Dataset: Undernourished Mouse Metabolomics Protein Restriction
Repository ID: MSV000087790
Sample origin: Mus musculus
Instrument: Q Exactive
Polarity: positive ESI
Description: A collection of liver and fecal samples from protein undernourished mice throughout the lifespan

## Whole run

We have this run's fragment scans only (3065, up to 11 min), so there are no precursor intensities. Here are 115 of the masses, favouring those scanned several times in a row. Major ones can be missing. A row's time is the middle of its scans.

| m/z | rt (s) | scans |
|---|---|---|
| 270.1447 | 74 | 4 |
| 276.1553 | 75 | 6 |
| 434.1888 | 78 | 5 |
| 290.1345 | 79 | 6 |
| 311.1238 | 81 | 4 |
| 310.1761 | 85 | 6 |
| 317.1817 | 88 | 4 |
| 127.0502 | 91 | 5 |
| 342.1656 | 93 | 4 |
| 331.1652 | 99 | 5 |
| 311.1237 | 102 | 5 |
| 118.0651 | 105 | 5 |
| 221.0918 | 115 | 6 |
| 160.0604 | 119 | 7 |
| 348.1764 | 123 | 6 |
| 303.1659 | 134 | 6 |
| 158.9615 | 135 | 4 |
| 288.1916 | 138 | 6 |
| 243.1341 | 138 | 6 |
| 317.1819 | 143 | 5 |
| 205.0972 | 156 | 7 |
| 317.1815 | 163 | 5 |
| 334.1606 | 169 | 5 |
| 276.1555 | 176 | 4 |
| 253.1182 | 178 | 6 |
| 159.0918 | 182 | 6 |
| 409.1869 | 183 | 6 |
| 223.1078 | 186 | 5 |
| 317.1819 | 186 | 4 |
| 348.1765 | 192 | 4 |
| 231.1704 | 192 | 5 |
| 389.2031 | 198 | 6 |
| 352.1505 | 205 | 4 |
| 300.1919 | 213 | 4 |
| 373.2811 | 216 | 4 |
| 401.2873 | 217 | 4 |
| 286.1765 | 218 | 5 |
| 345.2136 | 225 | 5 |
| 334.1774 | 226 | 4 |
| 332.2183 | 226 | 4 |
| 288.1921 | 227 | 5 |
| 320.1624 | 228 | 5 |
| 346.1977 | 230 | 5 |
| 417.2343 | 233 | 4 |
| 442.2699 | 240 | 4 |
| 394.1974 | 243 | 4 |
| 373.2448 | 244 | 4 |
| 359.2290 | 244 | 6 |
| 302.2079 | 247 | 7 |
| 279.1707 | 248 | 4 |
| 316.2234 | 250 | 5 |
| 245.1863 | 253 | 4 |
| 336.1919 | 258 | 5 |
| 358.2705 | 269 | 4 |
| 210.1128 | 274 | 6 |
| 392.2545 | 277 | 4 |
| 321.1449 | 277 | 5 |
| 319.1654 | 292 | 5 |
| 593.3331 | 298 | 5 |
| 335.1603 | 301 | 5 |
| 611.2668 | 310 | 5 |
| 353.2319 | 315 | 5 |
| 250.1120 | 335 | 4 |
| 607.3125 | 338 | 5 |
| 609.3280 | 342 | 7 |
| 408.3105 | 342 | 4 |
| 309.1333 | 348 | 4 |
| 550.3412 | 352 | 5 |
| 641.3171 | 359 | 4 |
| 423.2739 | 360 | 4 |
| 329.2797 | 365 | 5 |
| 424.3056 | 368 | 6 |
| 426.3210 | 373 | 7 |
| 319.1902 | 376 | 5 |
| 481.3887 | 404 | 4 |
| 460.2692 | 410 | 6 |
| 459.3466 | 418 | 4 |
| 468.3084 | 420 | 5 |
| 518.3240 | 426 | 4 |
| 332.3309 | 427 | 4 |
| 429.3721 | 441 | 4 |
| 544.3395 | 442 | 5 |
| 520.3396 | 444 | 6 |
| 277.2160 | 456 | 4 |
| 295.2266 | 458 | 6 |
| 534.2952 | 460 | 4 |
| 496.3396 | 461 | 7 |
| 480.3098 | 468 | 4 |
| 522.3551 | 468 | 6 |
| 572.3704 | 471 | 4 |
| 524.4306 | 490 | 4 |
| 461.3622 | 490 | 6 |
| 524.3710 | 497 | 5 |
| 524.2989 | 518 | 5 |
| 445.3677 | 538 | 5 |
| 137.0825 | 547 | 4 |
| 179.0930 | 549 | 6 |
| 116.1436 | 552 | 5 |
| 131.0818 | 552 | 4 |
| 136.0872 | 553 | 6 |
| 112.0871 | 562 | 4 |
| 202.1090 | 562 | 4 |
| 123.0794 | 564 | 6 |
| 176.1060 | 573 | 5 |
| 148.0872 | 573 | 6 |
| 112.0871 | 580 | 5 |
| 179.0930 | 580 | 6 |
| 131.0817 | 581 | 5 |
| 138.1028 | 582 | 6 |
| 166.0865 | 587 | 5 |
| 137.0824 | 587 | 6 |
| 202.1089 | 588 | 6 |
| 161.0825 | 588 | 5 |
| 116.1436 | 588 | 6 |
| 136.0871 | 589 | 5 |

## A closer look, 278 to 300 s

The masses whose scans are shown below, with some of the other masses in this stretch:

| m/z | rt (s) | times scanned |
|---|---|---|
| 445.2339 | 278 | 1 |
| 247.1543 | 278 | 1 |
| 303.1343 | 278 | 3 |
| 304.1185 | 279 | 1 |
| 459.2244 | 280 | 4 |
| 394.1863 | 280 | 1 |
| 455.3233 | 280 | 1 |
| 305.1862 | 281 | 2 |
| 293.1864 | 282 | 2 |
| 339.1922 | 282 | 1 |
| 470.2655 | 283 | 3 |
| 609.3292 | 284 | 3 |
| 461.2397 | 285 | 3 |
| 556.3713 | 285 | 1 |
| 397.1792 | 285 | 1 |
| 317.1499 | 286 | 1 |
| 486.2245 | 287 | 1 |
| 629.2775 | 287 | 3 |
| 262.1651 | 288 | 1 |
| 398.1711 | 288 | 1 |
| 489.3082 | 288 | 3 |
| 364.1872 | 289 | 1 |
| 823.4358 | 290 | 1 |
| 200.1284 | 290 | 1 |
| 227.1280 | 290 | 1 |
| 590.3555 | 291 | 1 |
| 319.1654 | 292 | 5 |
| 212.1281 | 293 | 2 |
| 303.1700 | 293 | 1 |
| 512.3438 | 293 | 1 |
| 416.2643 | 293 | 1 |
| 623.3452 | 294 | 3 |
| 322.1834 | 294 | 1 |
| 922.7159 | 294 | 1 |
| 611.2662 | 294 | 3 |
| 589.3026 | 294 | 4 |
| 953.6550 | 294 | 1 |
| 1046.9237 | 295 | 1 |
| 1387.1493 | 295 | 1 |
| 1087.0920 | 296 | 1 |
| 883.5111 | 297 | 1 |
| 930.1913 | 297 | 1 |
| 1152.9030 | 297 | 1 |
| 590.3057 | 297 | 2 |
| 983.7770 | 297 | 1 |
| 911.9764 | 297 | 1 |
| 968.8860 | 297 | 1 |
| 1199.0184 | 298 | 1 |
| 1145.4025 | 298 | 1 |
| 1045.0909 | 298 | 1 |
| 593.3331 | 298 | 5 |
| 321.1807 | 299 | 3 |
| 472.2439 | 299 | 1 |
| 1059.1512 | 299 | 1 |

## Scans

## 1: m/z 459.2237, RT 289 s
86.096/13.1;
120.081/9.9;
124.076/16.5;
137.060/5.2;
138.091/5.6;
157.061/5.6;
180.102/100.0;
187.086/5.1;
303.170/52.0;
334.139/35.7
Ranked ion formulas (unconfirmed): C23H31N4O6+ 0.50. Small ions: 157.061 C6H9N2O3+, 138.091 C8H12NO+, 124.076 C7H10NO+, 120.081 C8H10N+, 86.096 C5H12N+.

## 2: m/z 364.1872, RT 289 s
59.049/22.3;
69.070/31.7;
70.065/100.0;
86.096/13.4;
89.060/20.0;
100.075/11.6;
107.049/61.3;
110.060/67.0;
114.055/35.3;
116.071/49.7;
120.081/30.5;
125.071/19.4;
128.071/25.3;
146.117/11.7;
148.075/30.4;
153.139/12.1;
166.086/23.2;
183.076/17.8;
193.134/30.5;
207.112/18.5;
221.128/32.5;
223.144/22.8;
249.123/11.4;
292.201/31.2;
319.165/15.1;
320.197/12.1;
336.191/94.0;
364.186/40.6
Tentative composition C18H26N3O5+. The call may need more than this one scan.
Peak formulas, by exact mass:
- 59.049 = C3H7O+
- 69.070 = C5H9+
- 70.065 = C4H8N+
- 86.096 = C5H12N+
- 100.075 = C5H10NO+
- 107.049 = C7H7O+
- 110.060 = C6H8NO+
- 114.055 = C5H8NO2+
- 116.071 = C5H10NO2+
- 120.081 = C8H10N+
- 125.071 = C6H9N2O+
- 128.071 = C6H10NO2+
- 146.117 = C7H16NO2+
- 148.075 = C9H10NO+
- 153.139 = C9H17N2+
- 166.086 = C9H12NO2+
- 183.076 = C8H11N2O3+
- 193.134 = C11H17N2O+
- 207.112 = C11H15N2O2+
- 221.128 = C12H17N2O2+
- 223.144 = C12H19N2O2+
- 249.123 = C13H17N2O3+
- 292.201 = C16H26N3O2+ (loss of C2O3)
- 319.165 = C17H23N2O4+ (loss of CH3NO)
- 320.197 = C17H26N3O3+ (loss of CO2)
- 336.191 = C17H26N3O4+ (loss of CO)
- 364.186 = C18H26N3O5+ (precursor)

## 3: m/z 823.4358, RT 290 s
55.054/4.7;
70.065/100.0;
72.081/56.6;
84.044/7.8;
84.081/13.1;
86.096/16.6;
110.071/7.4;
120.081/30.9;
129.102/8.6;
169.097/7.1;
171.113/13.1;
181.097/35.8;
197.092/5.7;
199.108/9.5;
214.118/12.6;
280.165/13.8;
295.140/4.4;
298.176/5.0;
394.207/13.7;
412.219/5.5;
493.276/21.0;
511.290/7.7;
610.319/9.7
Likely formula C41H58N8O10 ([M+H]+, ion C41H59N8O10+).
Peak formulas, by exact mass:
- 55.054 = C4H7+
- 70.065 = C4H8N+
- 72.081 = C4H10N+
- 84.044 = C4H6NO+
- 84.081 = C5H10N+
- 86.096 = C5H12N+
- 110.071 = C5H8N3+
- 120.081 = C8H10N+
- 129.102 = C6H13N2O+
- 169.097 = C8H13N2O2+
- 171.113 = C8H15N2O2+
- 181.097 = C9H13N2O2+
- 197.092 = C9H13N2O3+
- 199.108 = C9H15N2O3+
- 214.118 = C9H16N3O3+
- 280.165 = C14H22N3O3+
- 295.140 = C13H19N4O4+
- 298.176 = C14H24N3O4+

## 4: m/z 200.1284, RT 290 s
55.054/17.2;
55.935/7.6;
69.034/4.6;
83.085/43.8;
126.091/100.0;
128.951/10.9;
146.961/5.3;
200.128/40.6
Likely formula C10H17NO3 ([M+H]+, ion C10H18NO3+).
Peak formulas, by exact mass:
- 55.054 = C4H7+
- 69.034 = C4H5O+
- 83.085 = C6H11+
- 126.091 = C7H12NO+ (loss of C3H6O2)
- 200.128 = C10H18NO3+ (precursor)

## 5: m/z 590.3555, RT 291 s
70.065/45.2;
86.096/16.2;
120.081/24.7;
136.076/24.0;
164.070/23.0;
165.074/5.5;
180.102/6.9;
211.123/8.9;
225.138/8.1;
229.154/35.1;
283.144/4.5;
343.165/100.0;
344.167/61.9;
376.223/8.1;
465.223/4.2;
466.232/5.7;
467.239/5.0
Likely formula C30H47N5O7 ([M+H]+, ion C30H48N5O7+).
Peak formulas, by exact mass:
- 70.065 = C4H8N+
- 86.096 = C5H12N+
- 120.081 = C8H10N+
- 136.076 = C8H10NO+
- 164.070 = C9H10NO2+
- 180.102 = C10H14NO2+
- 211.123 = C14H15N2+
- 225.138 = C15H17N2+
- 229.154 = C11H21N2O3+
- 283.144 = C17H19N2O2+
- 343.165 = C19H23N2O4+
- 344.167 = C14H24N4O6+•
- 376.223 = C20H30N3O4+

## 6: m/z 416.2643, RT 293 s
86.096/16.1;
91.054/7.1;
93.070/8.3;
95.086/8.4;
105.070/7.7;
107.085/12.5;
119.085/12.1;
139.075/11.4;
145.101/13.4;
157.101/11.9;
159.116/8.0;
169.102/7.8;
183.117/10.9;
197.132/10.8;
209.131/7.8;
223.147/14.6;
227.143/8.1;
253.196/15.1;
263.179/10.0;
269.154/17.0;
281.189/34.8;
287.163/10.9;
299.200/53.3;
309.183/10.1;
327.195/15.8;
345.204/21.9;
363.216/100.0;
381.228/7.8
Likely formula C21H34O7 ([M+NH4]+, ion C21H38NO7+).
Peak formulas, by exact mass:
- 91.054 = C7H7+
- 93.070 = C7H9+
- 95.086 = C7H11+
- 105.070 = C8H9+
- 107.085 = C8H11+
- 119.085 = C9H11+
- 139.075 = C8H11O2+
- 145.101 = C11H13+
- 157.101 = C12H13+
- 159.116 = C12H15+
- 169.102 = C13H13+
- 183.117 = C14H15+
- 197.132 = C15H17+
- 223.147 = C17H19+
- 227.143 = C16H19O+
- 253.196 = C19H25+
- 269.154 = C18H21O2+
- 281.189 = C20H25O+
- 287.163 = C18H23O3+
- 299.200 = C20H27O2+
- 327.195 = C21H27O3+
- 345.204 = C21H29O4+
- 363.216 = C21H31O5+ (loss of 2 H2O + NH3)
- 381.228 = C21H33O6+ (loss of H2O + NH3)

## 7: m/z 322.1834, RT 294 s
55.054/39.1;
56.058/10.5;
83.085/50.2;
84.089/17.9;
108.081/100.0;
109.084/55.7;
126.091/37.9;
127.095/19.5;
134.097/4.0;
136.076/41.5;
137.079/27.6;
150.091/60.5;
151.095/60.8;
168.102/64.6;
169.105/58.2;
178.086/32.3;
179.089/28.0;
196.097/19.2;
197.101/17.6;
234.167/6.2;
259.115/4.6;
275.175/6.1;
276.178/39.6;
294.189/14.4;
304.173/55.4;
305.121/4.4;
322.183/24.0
Tentative composition C17H25N2O4+. The selected precursor is its M+1 isotope peak.

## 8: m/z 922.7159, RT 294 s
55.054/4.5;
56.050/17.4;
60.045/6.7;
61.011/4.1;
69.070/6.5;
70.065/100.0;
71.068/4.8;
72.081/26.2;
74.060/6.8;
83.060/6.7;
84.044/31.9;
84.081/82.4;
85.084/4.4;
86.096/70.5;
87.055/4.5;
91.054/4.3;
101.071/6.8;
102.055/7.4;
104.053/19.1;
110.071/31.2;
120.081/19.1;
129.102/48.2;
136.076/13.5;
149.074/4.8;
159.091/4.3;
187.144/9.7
Small ions: 136.076 C8H10NO+, 129.102 C6H13N2O+, 120.081 C8H10N+, 110.071 C5H8N3+, 102.055 C4H8NO2+, 101.071 C4H9N2O+, 86.096 C5H12N+, 84.081 C5H10N+, 84.044 C4H6NO+, 83.060 C4H7N2+, 74.060 C3H8NO+, 72.081 C4H10N+, 70.065 C4H8N+, 69.070 C5H9+, 60.045 C2H6NO+, 56.050 C3H6N+. Possible markers: 120.081 (phenylalanine immonium), 110.071 (histidine immonium), 86.096 (leucine or isoleucine immonium).

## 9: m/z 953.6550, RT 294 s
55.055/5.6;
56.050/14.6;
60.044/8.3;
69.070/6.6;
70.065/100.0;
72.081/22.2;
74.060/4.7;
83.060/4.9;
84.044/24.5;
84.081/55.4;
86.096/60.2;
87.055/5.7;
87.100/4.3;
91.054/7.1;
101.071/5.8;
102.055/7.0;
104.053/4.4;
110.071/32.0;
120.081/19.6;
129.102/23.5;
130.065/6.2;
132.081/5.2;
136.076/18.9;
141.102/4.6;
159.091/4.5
Small ions: 136.076 C8H10NO+, 132.081 C9H10N+, 130.065 C9H8N+, 129.102 C6H13N2O+, 120.081 C8H10N+, 110.071 C5H8N3+, 102.055 C4H8NO2+, 101.071 C4H9N2O+, 91.054 C7H7+, 87.055 C3H7N2O+, 86.096 C5H12N+, 84.081 C5H10N+, 84.044 C4H6NO+, 72.081 C4H10N+, 70.065 C4H8N+, 69.070 C5H9+, 60.044 C2H6NO+, 56.050 C3H6N+, 55.055 C4H7+. Possible markers: 136.076 (tyrosine immonium), 120.081 (phenylalanine immonium), 110.071 (histidine immonium).

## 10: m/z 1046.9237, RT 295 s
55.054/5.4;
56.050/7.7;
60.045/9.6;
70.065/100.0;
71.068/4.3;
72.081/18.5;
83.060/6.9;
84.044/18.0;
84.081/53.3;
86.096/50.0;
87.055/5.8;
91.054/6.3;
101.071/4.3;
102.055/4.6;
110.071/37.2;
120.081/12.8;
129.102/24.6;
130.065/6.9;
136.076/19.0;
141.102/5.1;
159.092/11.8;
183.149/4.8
Small ions: 159.092 C10H11N2+, 141.102 C7H13N2O+, 136.076 C8H10NO+, 130.065 C9H8N+, 129.102 C6H13N2O+, 120.081 C8H10N+, 110.071 C5H8N3+, 91.054 C7H7+, 87.055 C3H7N2O+, 86.096 C5H12N+, 84.081 C5H10N+, 84.044 C4H6NO+, 83.060 C4H7N2+, 72.081 C4H10N+, 70.065 C4H8N+, 60.045 C2H6NO+, 56.050 C3H6N+, 55.054 C4H7+. Possible markers: 136.076 (tyrosine immonium), 110.071 (histidine immonium), 86.096 (leucine or isoleucine immonium).

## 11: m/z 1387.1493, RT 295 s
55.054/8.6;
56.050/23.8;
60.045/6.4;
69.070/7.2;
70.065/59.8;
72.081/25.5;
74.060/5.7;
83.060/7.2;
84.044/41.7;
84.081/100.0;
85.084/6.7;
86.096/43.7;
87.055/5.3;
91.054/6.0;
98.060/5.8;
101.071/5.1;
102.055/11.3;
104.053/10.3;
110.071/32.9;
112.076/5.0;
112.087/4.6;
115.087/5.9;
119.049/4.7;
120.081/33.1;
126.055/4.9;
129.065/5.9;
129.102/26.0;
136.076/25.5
Small ions: 136.076 C8H10NO+, 129.102 C6H13N2O+, 129.065 C5H9N2O2+, 120.081 C8H10N+, 115.087 C5H11N2O+, 110.071 C5H8N3+, 102.055 C4H8NO2+, 101.071 C4H9N2O+, 98.060 C5H8NO+, 91.054 C7H7+, 87.055 C3H7N2O+, 86.096 C5H12N+, 84.081 C5H10N+, 84.044 C4H6NO+, 83.060 C4H7N2+, 74.060 C3H8NO+, 72.081 C4H10N+, 70.065 C4H8N+, 69.070 C5H9+, 60.045 C2H6NO+, 56.050 C3H6N+, 55.054 C4H7+. Possible markers: 136.076 (tyrosine immonium), 120.081 (phenylalanine immonium), 110.071 (histidine immonium).

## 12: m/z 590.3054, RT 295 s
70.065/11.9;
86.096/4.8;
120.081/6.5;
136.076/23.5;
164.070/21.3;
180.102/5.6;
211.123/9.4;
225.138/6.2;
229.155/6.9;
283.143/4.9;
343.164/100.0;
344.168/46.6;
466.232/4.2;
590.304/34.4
[M+H]+ of C33H40N4O6; best candidate, uncertain: C=CC1=C(C)C(CC2=NC(=Cc3[nH]c(CC4NC(=O)C(C)=C4CC)c(C)c3CCC(=O)O)C(CCC(=O)O)=C2C)NC1=O. Class: Tetrapyrroles and derivatives. The selected precursor is its M+1 isotope peak.

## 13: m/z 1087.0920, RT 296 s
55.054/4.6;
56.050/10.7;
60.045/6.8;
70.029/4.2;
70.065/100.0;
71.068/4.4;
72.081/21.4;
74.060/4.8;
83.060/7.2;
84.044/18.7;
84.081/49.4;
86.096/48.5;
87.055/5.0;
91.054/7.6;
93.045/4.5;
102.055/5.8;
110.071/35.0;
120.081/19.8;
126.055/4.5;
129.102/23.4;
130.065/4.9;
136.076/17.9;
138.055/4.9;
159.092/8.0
Small ions: 159.092 C10H11N2+, 136.076 C8H10NO+, 129.102 C6H13N2O+, 120.081 C8H10N+, 110.071 C5H8N3+, 102.055 C4H8NO2+, 91.054 C7H7+, 86.096 C5H12N+, 84.081 C5H10N+, 84.044 C4H6NO+, 83.060 C4H7N2+, 72.081 C4H10N+, 70.065 C4H8N+, 60.045 C2H6NO+, 56.050 C3H6N+. Possible markers: 136.076 (tyrosine immonium), 120.081 (phenylalanine immonium), 110.071 (histidine immonium).

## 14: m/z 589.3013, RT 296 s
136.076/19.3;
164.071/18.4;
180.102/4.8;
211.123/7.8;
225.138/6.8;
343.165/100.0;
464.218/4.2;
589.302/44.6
[M+H]+ of C33H40N4O6; best candidate, uncertain: C=CC1=C(C)C(CC2=NC(=Cc3[nH]c(CC4NC(=O)C(C)=C4CC)c(C)c3CCC(=O)O)C(CCC(=O)O)=C2C)NC1=O.
Peak formulas, by exact mass:
- 136.076 = C8H10NO+
- 164.071 = C9H10NO2+
- 180.102 = C10H14NO2+
- 211.123 = C14H15N2+
- 225.138 = C15H17N2+
- 343.165 = C19H23N2O4+
- 464.218 = C26H30N3O5+
- 589.302 = C33H41N4O6+ (precursor)
Ranked candidates for C33H40N4O6 [M+H]+:
- 64% C=CC1=C(C)C(CC2=NC(=Cc3[nH]c(CC4NC(=O)C(C)=C4CC)c(C)c3CCC(=O)O)C(CCC(=O)O)=C2C)NC1=O
- 36% not listed

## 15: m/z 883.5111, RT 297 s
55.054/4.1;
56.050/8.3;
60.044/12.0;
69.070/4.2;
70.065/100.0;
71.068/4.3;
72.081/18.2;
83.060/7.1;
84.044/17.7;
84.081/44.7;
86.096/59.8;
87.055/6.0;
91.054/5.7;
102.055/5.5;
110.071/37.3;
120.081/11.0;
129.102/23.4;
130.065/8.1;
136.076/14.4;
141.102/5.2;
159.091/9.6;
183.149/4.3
Small ions: 159.091 C10H11N2+, 141.102 C7H13N2O+, 136.076 C8H10NO+, 130.065 C9H8N+, 129.102 C6H13N2O+, 120.081 C8H10N+, 110.071 C5H8N3+, 102.055 C4H8NO2+, 91.054 C7H7+, 87.055 C3H7N2O+, 86.096 C5H12N+, 84.081 C5H10N+, 84.044 C4H6NO+, 83.060 C4H7N2+, 72.081 C4H10N+, 70.065 C4H8N+, 60.044 C2H6NO+, 56.050 C3H6N+. Possible markers: 110.071 (histidine immonium), 86.096 (leucine or isoleucine immonium), 84.081 (lysine or pipecolate immonium).

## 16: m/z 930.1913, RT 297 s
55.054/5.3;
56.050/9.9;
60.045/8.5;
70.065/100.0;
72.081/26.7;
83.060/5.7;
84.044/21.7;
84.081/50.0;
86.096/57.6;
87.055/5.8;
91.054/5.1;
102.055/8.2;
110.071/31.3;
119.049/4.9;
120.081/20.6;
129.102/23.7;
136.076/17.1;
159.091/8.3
Small ions: 159.091 C10H11N2+, 136.076 C8H10NO+, 129.102 C6H13N2O+, 120.081 C8H10N+, 110.071 C5H8N3+, 102.055 C4H8NO2+, 91.054 C7H7+, 87.055 C3H7N2O+, 86.096 C5H12N+, 84.081 C5H10N+, 84.044 C4H6NO+, 83.060 C4H7N2+, 72.081 C4H10N+, 70.065 C4H8N+, 60.045 C2H6NO+, 56.050 C3H6N+, 55.054 C4H7+. Possible markers: 136.076 (tyrosine immonium), 120.081 (phenylalanine immonium), 110.071 (histidine immonium).

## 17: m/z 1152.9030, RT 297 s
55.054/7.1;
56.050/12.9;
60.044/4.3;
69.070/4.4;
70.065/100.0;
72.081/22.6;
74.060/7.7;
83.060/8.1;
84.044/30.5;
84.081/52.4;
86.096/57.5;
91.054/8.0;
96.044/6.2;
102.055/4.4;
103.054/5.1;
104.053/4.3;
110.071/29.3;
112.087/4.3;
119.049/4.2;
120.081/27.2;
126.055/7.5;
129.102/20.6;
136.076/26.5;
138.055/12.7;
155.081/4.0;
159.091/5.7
Small ions: 159.091 C10H11N2+, 138.055 C7H8NO2+, 136.076 C8H10NO+, 129.102 C6H13N2O+, 126.055 C6H8NO2+, 120.081 C8H10N+, 110.071 C5H8N3+, 103.054 C8H7+, 96.044 C5H6NO+, 91.054 C7H7+, 86.096 C5H12N+, 84.081 C5H10N+, 84.044 C4H6NO+, 83.060 C4H7N2+, 74.060 C3H8NO+, 72.081 C4H10N+, 70.065 C4H8N+, 56.050 C3H6N+, 55.054 C4H7+. Possible markers: 136.076 (tyrosine immonium), 120.081 (phenylalanine immonium), 110.071 (histidine immonium).

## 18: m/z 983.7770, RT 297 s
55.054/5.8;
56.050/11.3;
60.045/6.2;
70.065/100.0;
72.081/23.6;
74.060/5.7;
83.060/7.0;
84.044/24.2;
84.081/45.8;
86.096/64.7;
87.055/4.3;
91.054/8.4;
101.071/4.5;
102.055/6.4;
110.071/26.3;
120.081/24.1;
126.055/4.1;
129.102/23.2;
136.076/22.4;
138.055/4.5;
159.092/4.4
Small ions: 136.076 C8H10NO+, 129.102 C6H13N2O+, 120.081 C8H10N+, 110.071 C5H8N3+, 102.055 C4H8NO2+, 91.054 C7H7+, 86.096 C5H12N+, 84.081 C5H10N+, 84.044 C4H6NO+, 83.060 C4H7N2+, 74.060 C3H8NO+, 72.081 C4H10N+, 70.065 C4H8N+, 60.045 C2H6NO+, 56.050 C3H6N+, 55.054 C4H7+. Possible markers: 136.076 (tyrosine immonium), 120.081 (phenylalanine immonium), 110.071 (histidine immonium).

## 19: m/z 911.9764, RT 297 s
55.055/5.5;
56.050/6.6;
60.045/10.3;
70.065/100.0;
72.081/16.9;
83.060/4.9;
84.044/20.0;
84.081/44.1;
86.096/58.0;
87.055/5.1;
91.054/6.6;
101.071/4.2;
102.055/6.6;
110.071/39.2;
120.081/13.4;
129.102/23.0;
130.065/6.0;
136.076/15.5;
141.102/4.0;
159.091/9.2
Small ions: 159.091 C10H11N2+, 136.076 C8H10NO+, 130.065 C9H8N+, 129.102 C6H13N2O+, 120.081 C8H10N+, 110.071 C5H8N3+, 102.055 C4H8NO2+, 91.054 C7H7+, 87.055 C3H7N2O+, 86.096 C5H12N+, 84.081 C5H10N+, 84.044 C4H6NO+, 72.081 C4H10N+, 70.065 C4H8N+, 60.045 C2H6NO+, 56.050 C3H6N+, 55.055 C4H7+. Possible markers: 136.076 (tyrosine immonium), 110.071 (histidine immonium), 86.096 (leucine or isoleucine immonium).

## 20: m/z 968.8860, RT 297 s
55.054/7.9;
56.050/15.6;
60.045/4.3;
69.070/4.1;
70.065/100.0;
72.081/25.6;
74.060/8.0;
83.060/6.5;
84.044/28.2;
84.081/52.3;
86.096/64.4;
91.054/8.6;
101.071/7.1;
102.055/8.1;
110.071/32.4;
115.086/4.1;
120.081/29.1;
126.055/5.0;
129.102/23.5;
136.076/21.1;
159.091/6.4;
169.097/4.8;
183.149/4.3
Small ions: 159.091 C10H11N2+, 136.076 C8H10NO+, 129.102 C6H13N2O+, 120.081 C8H10N+, 110.071 C5H8N3+, 102.055 C4H8NO2+, 101.071 C4H9N2O+, 91.054 C7H7+, 86.096 C5H12N+, 84.081 C5H10N+, 84.044 C4H6NO+, 83.060 C4H7N2+, 74.060 C3H8NO+, 72.081 C4H10N+, 70.065 C4H8N+, 56.050 C3H6N+, 55.054 C4H7+. Possible markers: 136.076 (tyrosine immonium), 120.081 (phenylalanine immonium), 110.071 (histidine immonium).

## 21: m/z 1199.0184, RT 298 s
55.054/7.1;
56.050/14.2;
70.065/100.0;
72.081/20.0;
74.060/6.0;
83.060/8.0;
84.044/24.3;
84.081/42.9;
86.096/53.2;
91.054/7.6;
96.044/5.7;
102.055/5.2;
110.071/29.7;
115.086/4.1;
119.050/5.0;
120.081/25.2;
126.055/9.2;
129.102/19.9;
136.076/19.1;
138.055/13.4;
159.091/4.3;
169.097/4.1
Small ions: 138.055 C7H8NO2+, 136.076 C8H10NO+, 129.102 C6H13N2O+, 126.055 C6H8NO2+, 120.081 C8H10N+, 110.071 C5H8N3+, 102.055 C4H8NO2+, 96.044 C5H6NO+, 91.054 C7H7+, 86.096 C5H12N+, 84.081 C5H10N+, 84.044 C4H6NO+, 83.060 C4H7N2+, 74.060 C3H8NO+, 72.081 C4H10N+, 70.065 C4H8N+, 56.050 C3H6N+, 55.054 C4H7+. Possible markers: 136.076 (tyrosine immonium), 120.081 (phenylalanine immonium), 110.071 (histidine immonium).

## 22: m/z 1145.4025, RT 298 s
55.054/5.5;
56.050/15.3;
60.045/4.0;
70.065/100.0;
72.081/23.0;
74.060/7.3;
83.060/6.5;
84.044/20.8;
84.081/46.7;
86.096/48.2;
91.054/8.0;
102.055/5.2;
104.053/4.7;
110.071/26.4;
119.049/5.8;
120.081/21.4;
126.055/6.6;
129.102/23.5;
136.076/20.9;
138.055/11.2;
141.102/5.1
Small ions: 141.102 C7H13N2O+, 138.055 C7H8NO2+, 136.076 C8H10NO+, 129.102 C6H13N2O+, 126.055 C6H8NO2+, 120.081 C8H10N+, 110.071 C5H8N3+, 102.055 C4H8NO2+, 91.054 C7H7+, 86.096 C5H12N+, 84.081 C5H10N+, 84.044 C4H6NO+, 83.060 C4H7N2+, 74.060 C3H8NO+, 72.081 C4H10N+, 70.065 C4H8N+, 56.050 C3H6N+, 55.054 C4H7+. Possible markers: 136.076 (tyrosine immonium), 120.081 (phenylalanine immonium), 110.071 (histidine immonium).

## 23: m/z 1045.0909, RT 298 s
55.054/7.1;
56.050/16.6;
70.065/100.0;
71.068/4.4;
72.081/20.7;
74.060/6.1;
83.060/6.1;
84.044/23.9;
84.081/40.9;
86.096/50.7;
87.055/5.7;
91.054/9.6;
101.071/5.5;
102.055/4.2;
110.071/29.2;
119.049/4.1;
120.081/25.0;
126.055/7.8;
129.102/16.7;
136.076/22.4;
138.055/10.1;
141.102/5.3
Small ions: 141.102 C7H13N2O+, 138.055 C7H8NO2+, 136.076 C8H10NO+, 129.102 C6H13N2O+, 126.055 C6H8NO2+, 120.081 C8H10N+, 110.071 C5H8N3+, 101.071 C4H9N2O+, 91.054 C7H7+, 87.055 C3H7N2O+, 86.096 C5H12N+, 84.081 C5H10N+, 84.044 C4H6NO+, 83.060 C4H7N2+, 74.060 C3H8NO+, 72.081 C4H10N+, 70.065 C4H8N+, 56.050 C3H6N+, 55.054 C4H7+. Possible markers: 136.076 (tyrosine immonium), 120.081 (phenylalanine immonium), 110.071 (histidine immonium).

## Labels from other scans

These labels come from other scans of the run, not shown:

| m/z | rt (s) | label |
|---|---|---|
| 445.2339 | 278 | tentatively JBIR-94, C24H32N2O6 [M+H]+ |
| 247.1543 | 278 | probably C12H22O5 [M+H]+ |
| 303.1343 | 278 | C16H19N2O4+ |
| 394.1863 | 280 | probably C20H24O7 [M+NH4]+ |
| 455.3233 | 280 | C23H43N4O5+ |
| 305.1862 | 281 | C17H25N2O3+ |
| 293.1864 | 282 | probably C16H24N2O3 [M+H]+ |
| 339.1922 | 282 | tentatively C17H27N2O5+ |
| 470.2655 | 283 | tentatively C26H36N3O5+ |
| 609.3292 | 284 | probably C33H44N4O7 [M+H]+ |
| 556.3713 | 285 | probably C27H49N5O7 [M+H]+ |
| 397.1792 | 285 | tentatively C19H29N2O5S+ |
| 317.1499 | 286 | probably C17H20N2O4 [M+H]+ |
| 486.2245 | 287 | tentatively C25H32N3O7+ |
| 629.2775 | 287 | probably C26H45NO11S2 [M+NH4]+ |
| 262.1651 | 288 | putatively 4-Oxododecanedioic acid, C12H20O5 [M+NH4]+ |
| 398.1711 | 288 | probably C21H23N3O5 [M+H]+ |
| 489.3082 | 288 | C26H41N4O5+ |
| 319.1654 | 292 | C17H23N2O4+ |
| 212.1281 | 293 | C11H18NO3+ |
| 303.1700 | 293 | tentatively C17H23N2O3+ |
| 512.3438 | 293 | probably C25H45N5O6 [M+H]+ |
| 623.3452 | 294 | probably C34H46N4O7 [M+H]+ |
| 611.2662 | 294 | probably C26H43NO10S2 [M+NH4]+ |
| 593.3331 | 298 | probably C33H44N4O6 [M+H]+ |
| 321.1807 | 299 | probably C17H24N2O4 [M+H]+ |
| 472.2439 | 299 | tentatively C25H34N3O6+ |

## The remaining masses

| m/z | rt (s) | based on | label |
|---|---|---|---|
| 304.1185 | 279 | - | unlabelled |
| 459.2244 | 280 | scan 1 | unlabelled |
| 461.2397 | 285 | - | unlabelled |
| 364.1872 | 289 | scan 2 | tentatively C18H26N3O5+ |
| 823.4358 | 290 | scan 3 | probably C41H58N8O10 [M+H]+ |
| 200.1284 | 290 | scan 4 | probably C10H17NO3 [M+H]+ |
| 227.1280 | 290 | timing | probably [M+H-H2O]+ of the molecule that gives 262.1651 (putatively 4-Oxododecanedioic acid) |
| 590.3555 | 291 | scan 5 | probably C30H47N5O7 [M+H]+ |
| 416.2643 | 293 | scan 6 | probably C21H34O7 [M+NH4]+ |
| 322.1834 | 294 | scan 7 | perhaps an isotope peak of C17H25N2O4+ |
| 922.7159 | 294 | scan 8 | unlabelled |
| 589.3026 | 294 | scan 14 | tentatively C=CC1=C(C)C(CC2=NC(=Cc3[nH]c(CC4NC(=O)C(C)=C4CC)c(C)c3CCC(=O)O)C(CCC(=O)O)=C2C)NC1=O, C33H40N4O6 [M+H]+ |
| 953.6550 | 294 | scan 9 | unlabelled |
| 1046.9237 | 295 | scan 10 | unlabelled |
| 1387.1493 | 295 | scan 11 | unlabelled |
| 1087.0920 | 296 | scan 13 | unlabelled |
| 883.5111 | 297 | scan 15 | unlabelled |
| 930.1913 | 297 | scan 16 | unlabelled |
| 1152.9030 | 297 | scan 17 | unlabelled |
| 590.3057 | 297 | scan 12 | perhaps an isotope peak of C33H41N4O6+ |
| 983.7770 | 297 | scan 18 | unlabelled |
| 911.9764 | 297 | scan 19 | unlabelled |
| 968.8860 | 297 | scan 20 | unlabelled |
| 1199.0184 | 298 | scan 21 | unlabelled |
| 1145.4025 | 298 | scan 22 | unlabelled |
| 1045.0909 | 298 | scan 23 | unlabelled |
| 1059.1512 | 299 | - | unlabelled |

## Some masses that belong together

- At 288 s, 2 masses probably come from one molecule, putatively 4-Oxododecanedioic acid (C12H20O5): 262.1651 [M+NH4]+ and 227.1280 [M+H-H2O]+.